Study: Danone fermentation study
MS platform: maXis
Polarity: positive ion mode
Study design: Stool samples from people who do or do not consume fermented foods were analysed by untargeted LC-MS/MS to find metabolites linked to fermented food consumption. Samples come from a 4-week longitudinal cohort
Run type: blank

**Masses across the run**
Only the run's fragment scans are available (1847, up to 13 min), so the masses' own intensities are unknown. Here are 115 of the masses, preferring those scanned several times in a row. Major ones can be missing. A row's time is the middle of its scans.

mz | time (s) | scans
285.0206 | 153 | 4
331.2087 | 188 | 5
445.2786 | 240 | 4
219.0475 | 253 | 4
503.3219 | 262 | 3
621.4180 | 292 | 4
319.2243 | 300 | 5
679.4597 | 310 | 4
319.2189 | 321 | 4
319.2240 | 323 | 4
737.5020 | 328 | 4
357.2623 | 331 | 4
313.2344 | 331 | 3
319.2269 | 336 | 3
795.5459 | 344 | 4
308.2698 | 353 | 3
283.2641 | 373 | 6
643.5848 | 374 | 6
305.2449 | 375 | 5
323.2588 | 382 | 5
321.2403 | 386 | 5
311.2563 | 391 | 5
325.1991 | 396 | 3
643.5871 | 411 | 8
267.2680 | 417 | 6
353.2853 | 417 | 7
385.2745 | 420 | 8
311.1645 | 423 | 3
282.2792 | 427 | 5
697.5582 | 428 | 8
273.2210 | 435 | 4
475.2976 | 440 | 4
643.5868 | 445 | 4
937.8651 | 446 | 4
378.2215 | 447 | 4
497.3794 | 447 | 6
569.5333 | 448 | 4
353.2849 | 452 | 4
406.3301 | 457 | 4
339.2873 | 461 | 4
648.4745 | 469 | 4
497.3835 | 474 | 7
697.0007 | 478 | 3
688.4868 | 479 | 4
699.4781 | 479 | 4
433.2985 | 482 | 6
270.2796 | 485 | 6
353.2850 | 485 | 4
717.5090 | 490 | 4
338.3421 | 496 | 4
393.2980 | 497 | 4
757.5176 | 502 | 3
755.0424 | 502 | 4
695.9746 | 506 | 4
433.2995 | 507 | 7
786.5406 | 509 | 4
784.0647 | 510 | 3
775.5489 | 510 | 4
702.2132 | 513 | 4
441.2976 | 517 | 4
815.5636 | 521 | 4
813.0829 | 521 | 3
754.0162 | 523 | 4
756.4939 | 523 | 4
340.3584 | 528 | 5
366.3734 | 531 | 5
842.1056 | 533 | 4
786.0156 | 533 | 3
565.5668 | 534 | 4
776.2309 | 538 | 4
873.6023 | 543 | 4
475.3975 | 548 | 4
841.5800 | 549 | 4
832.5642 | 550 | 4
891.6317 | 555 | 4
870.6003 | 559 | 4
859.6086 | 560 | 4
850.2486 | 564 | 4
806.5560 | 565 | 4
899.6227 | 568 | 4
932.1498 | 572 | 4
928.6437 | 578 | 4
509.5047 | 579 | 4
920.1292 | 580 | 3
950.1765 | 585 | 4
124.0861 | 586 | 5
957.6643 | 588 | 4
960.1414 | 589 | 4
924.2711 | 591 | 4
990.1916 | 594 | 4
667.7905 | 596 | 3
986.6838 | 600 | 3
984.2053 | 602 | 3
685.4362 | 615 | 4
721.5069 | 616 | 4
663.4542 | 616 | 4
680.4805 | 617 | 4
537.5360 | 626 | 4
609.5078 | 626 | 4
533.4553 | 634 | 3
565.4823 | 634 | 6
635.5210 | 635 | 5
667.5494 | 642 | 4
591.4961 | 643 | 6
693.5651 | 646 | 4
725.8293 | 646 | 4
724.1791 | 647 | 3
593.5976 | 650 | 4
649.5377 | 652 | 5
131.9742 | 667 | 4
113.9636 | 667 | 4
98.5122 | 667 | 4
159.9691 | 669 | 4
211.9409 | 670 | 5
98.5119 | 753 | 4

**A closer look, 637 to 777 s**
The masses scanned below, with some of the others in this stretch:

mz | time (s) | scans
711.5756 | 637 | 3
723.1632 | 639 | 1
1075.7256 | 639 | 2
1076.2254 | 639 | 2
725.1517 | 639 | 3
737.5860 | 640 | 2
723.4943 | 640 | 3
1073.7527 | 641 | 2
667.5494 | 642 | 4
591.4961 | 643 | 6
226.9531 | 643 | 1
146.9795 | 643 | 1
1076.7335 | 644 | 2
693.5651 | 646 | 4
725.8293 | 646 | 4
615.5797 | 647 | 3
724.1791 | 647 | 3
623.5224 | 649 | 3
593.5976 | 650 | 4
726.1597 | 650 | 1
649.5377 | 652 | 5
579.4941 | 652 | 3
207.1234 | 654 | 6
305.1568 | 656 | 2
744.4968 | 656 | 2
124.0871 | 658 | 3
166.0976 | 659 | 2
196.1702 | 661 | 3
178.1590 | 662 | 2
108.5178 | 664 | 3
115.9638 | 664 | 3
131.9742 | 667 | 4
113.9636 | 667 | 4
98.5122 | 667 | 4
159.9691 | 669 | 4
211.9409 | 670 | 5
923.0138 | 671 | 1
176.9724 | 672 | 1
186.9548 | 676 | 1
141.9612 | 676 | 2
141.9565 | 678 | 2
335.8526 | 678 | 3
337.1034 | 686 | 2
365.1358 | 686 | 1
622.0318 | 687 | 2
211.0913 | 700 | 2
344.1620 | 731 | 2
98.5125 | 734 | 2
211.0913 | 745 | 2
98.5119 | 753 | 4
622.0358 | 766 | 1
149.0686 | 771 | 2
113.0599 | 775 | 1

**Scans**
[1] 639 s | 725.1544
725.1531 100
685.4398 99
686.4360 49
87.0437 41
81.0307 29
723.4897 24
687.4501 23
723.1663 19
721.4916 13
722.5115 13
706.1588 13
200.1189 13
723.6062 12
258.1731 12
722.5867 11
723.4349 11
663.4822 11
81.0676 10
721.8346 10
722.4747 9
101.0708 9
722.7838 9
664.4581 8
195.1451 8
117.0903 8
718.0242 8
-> Low-mass fragments fit 101.0708 C4H9N2O+, 87.0437 C4H7O2+.

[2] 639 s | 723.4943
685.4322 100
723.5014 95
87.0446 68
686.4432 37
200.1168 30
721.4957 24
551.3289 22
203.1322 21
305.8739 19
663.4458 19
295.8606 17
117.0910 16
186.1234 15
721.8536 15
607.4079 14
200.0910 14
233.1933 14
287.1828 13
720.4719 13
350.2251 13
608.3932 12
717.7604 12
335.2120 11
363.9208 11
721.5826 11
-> Low-mass fragments fit 117.0910 C6H13O2+, 87.0446 C4H7O2+.

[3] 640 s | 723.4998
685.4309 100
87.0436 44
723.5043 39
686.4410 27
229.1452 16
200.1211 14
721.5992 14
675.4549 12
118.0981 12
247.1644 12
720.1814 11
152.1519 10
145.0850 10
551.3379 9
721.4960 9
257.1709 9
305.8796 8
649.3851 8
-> Low-mass fragments fit 118.0981 C4H12N3O+, 87.0436 C4H7O2+.

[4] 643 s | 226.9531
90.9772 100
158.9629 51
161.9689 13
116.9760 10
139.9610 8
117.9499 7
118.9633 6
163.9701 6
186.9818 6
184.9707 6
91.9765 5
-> Reads as salt cluster ion. Estimated probability 0.80.

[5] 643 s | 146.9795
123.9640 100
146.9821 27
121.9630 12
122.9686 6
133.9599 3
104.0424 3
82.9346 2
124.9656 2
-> Reads as inorganic or metal-containing ion. Estimated probability 0.80.

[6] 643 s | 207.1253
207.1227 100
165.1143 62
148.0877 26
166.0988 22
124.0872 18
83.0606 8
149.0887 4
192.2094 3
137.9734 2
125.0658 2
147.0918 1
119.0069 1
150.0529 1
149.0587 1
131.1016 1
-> Ion formula C10H15N4O+; adduct and structure open.

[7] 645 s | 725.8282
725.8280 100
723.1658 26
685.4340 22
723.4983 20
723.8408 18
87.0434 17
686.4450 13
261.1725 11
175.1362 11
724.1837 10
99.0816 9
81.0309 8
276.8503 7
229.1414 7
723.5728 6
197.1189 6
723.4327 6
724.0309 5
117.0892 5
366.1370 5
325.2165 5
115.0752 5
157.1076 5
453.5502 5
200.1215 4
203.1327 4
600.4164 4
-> Low-mass fragments fit 157.1076 C6H13N4O+, 87.0434 C4H7O2+.

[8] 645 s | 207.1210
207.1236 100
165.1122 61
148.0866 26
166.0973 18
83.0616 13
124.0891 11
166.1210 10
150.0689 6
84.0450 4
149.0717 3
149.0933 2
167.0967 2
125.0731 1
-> Low-mass fragments fit 84.0450 C4H6NO+.

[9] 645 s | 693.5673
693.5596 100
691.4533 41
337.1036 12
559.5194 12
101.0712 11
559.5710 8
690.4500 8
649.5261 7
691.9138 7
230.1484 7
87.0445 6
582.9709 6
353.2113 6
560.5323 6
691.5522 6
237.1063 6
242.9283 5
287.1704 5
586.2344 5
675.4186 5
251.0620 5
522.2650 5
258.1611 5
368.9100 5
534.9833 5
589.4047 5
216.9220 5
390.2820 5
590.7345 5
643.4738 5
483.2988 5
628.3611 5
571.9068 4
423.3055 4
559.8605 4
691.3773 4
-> Low-mass fragments fit 101.0712 C4H9N2O+, 87.0445 C4H7O2+.

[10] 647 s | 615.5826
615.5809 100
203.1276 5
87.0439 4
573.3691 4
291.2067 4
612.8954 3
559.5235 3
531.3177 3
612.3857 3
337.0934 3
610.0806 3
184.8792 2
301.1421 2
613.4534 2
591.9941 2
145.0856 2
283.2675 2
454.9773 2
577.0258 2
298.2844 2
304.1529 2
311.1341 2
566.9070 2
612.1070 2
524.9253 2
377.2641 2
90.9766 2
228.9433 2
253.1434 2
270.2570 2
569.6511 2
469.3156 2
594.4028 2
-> Best ion formula, uncertain: C38H76N2NaO2+. Another ion of the same compound would help confirm this.

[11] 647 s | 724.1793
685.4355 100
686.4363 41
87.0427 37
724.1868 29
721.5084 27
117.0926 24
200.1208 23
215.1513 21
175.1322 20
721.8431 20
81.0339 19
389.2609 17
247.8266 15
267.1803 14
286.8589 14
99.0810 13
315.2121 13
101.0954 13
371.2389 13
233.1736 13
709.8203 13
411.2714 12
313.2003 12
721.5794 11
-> Low-mass fragments fit 99.0810 C6H11O+, 81.0339 C5H5O+.

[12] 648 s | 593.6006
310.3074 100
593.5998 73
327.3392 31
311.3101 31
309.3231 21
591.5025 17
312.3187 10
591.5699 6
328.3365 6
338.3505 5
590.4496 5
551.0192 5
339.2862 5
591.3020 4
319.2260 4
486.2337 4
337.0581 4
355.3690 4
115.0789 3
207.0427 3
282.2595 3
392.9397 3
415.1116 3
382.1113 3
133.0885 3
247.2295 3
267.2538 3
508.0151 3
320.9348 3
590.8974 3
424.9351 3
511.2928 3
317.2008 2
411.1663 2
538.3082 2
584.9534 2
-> Ion formula C38H77N2O2+; adduct and structure open. A better scan would help confirm this.

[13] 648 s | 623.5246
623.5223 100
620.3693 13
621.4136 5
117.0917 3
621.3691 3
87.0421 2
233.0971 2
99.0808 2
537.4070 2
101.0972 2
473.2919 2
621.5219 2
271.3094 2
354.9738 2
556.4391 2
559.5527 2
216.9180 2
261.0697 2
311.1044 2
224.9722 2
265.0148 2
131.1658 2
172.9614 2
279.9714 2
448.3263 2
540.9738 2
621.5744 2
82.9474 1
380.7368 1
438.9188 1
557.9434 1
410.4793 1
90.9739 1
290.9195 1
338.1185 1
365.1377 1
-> Low-mass fragments fit 117.0917 C6H13O2+, 99.0808 C6H11O+.

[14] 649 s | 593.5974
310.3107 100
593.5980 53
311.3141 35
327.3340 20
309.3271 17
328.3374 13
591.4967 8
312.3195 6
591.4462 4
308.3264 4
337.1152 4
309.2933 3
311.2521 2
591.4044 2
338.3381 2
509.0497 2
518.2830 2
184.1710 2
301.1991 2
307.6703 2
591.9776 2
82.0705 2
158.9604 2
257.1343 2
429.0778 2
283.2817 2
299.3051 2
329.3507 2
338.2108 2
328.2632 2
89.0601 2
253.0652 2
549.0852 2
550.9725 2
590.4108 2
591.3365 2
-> Tentatively CCCCCCCCCCCCCCCCCC(=O)NCCNC(=O)CCCCCCCCCCCCCCCCC or a related isomer (C38H76N2O2, [M+H]+). A better scan would help confirm this. Estimated probability 0.62.
Assigned peaks:
593.5980 = precursor
310.3107 = C20H40NO+
309.3271 = C20H41N2+

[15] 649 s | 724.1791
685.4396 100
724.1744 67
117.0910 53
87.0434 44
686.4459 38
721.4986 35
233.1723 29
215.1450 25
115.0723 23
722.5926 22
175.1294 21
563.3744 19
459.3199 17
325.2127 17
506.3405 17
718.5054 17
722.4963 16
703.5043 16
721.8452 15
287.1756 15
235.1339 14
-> Low-mass fragments fit 117.0910 C6H13O2+, 87.0434 C4H7O2+.

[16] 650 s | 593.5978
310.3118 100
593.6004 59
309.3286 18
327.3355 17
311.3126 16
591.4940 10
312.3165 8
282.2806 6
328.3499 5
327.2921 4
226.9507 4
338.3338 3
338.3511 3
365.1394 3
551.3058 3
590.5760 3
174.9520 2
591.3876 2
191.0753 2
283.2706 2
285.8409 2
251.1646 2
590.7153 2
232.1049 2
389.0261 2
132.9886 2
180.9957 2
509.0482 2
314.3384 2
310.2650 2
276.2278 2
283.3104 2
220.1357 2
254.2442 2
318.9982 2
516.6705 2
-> Tentatively CCCCCCCCCCCCCCCCCC(=O)NCCNC(=O)CCCCCCCCCCCCCCCCC or a related isomer (C38H76N2O2, [M+H]+). A better scan would help confirm this. Estimated probability 0.62.
Assigned peaks:
593.6004 = precursor
327.3355 = C20H43N2O+
310.3118 = C20H40NO+

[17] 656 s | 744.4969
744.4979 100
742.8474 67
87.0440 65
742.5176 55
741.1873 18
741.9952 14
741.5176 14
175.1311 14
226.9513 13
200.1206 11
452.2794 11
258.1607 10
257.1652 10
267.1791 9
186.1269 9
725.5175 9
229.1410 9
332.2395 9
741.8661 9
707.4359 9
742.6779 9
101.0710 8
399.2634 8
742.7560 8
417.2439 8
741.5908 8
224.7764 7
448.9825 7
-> Low-mass fragments fit 101.0710 C4H9N2O+, 87.0440 C4H7O2+.

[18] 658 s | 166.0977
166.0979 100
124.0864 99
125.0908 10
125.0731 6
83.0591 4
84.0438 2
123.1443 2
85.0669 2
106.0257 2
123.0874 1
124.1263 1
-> C8H12N3O+; most likely C8H11N3O as [M+H]+. No structure assigned. A better scan would help confirm this. Estimated probability 0.90.
Assigned peaks:
166.0979 = precursor
124.0864 = C6H10N3+ (loss of C2H2O)
Possible structures for C8H11N3O [M+H]+ (probability):
CC(=O)Nc1cnc(C)nc1C (in silico) (0.07)
N-(2,5-dimethylpyrimidin-4-yl)acetamide, CC(=O)Nc1nc(C)ncc1C (in silico) (0.06)
N-(4,6-dimethylpyrimidin-2-yl)acetamide, CC(=O)Nc1nc(C)cc(C)n1 (0.05)
1-(4,6-dimethyl-1,3,5-triazin-2-yl)propan-2-one, CC(=O)Cc1nc(C)nc(C)n1 (0.05)
none of these (0.77)

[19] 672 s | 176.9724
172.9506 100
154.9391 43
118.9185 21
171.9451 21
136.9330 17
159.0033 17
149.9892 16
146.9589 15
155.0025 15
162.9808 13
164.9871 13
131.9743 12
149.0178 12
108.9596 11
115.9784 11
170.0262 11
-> Reads as inorganic or metal-containing ion. Estimated probability 0.65.

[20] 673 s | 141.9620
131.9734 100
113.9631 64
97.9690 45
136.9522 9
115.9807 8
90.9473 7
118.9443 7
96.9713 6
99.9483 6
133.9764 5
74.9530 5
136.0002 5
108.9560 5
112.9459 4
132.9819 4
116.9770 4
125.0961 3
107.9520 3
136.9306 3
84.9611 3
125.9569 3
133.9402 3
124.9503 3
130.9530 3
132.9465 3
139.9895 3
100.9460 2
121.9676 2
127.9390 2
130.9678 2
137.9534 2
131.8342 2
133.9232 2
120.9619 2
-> Reads as inorganic or metal-containing ion. Estimated probability 0.80.

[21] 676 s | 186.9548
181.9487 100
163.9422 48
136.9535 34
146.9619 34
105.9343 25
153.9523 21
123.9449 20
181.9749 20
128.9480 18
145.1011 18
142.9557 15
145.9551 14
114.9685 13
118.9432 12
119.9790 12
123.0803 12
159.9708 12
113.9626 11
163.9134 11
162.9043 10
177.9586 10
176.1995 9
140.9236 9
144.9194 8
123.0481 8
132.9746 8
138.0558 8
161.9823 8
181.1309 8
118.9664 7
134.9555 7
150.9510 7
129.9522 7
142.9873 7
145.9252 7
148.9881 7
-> Reads as inorganic or metal-containing ion. Estimated probability 0.65.

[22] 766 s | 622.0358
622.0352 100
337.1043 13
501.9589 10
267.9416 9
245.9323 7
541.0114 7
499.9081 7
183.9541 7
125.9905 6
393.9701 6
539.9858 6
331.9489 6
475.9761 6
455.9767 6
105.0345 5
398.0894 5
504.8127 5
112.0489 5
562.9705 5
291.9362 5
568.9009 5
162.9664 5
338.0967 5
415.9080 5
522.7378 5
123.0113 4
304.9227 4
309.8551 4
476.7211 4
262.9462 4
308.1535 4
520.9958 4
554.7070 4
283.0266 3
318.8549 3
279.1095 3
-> Reads as inorganic or metal-containing ion. Estimated probability 0.65.

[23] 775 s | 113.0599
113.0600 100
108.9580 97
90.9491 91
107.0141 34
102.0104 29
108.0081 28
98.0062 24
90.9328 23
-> Best ion formula, uncertain: C6H9O2+. Much of the strong signal is not assigned to this ion.

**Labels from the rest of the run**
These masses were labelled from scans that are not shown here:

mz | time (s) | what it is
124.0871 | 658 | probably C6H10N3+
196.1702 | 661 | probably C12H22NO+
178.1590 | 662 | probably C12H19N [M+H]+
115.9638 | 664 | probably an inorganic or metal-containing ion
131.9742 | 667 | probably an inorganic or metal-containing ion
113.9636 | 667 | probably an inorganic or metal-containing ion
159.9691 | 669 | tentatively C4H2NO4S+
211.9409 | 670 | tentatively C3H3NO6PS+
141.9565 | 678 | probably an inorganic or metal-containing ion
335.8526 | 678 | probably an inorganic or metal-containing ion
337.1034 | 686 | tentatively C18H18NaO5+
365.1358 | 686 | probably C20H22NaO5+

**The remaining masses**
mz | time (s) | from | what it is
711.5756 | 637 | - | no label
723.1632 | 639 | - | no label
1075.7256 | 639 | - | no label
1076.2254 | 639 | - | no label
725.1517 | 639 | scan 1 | no label
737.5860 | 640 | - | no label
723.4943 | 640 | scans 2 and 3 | no label
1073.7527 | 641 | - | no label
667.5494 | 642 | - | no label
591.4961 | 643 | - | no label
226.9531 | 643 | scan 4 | probably a salt cluster ion
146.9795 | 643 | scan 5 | probably an inorganic or metal-containing ion
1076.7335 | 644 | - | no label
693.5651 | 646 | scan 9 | no label
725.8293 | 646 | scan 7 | no label
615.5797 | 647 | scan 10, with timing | probably [M+Na]+ of the molecule that gives 593.5976 (C38H76N2O2), usually a lab contaminant
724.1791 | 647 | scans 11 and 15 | no label
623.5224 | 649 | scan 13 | no label
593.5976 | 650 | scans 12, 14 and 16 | tentatively CCCCCCCCCCCCCCCCCC(=O)NCCNC(=O)CCCCCCCCCCCCCCCCC or an isomer, C38H76N2O2 [M+H]+, usually a lab contaminant
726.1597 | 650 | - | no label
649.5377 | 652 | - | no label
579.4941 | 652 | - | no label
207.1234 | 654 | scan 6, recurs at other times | probably C10H15N4O+ (perhaps background, or a peak's tail)
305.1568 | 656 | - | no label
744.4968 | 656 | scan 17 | no label
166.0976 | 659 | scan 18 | probably C8H11N3O [M+H]+
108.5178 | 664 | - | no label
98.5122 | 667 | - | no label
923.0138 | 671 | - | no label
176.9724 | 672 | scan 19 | probably an inorganic or metal-containing ion
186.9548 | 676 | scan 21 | probably an inorganic or metal-containing ion
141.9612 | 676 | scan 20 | probably an inorganic or metal-containing ion
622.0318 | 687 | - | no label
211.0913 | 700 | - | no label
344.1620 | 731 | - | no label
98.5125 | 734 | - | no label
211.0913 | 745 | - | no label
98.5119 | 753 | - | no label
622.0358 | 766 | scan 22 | probably an inorganic or metal-containing ion
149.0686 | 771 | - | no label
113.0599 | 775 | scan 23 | tentatively C6H9O2+ (the spectrum may be mixed)

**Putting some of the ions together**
- At 650 s, 2 masses probably come from one molecule, tentatively CCCCCCCCCCCCCCCCCC(=O)NCCNC(=O)CCCCCCCCCCCCCCCCC or an isomer (C38H76N2O2), usually a lab contaminant: 593.5976 [M+H]+ and 615.5797 [M+Na]+.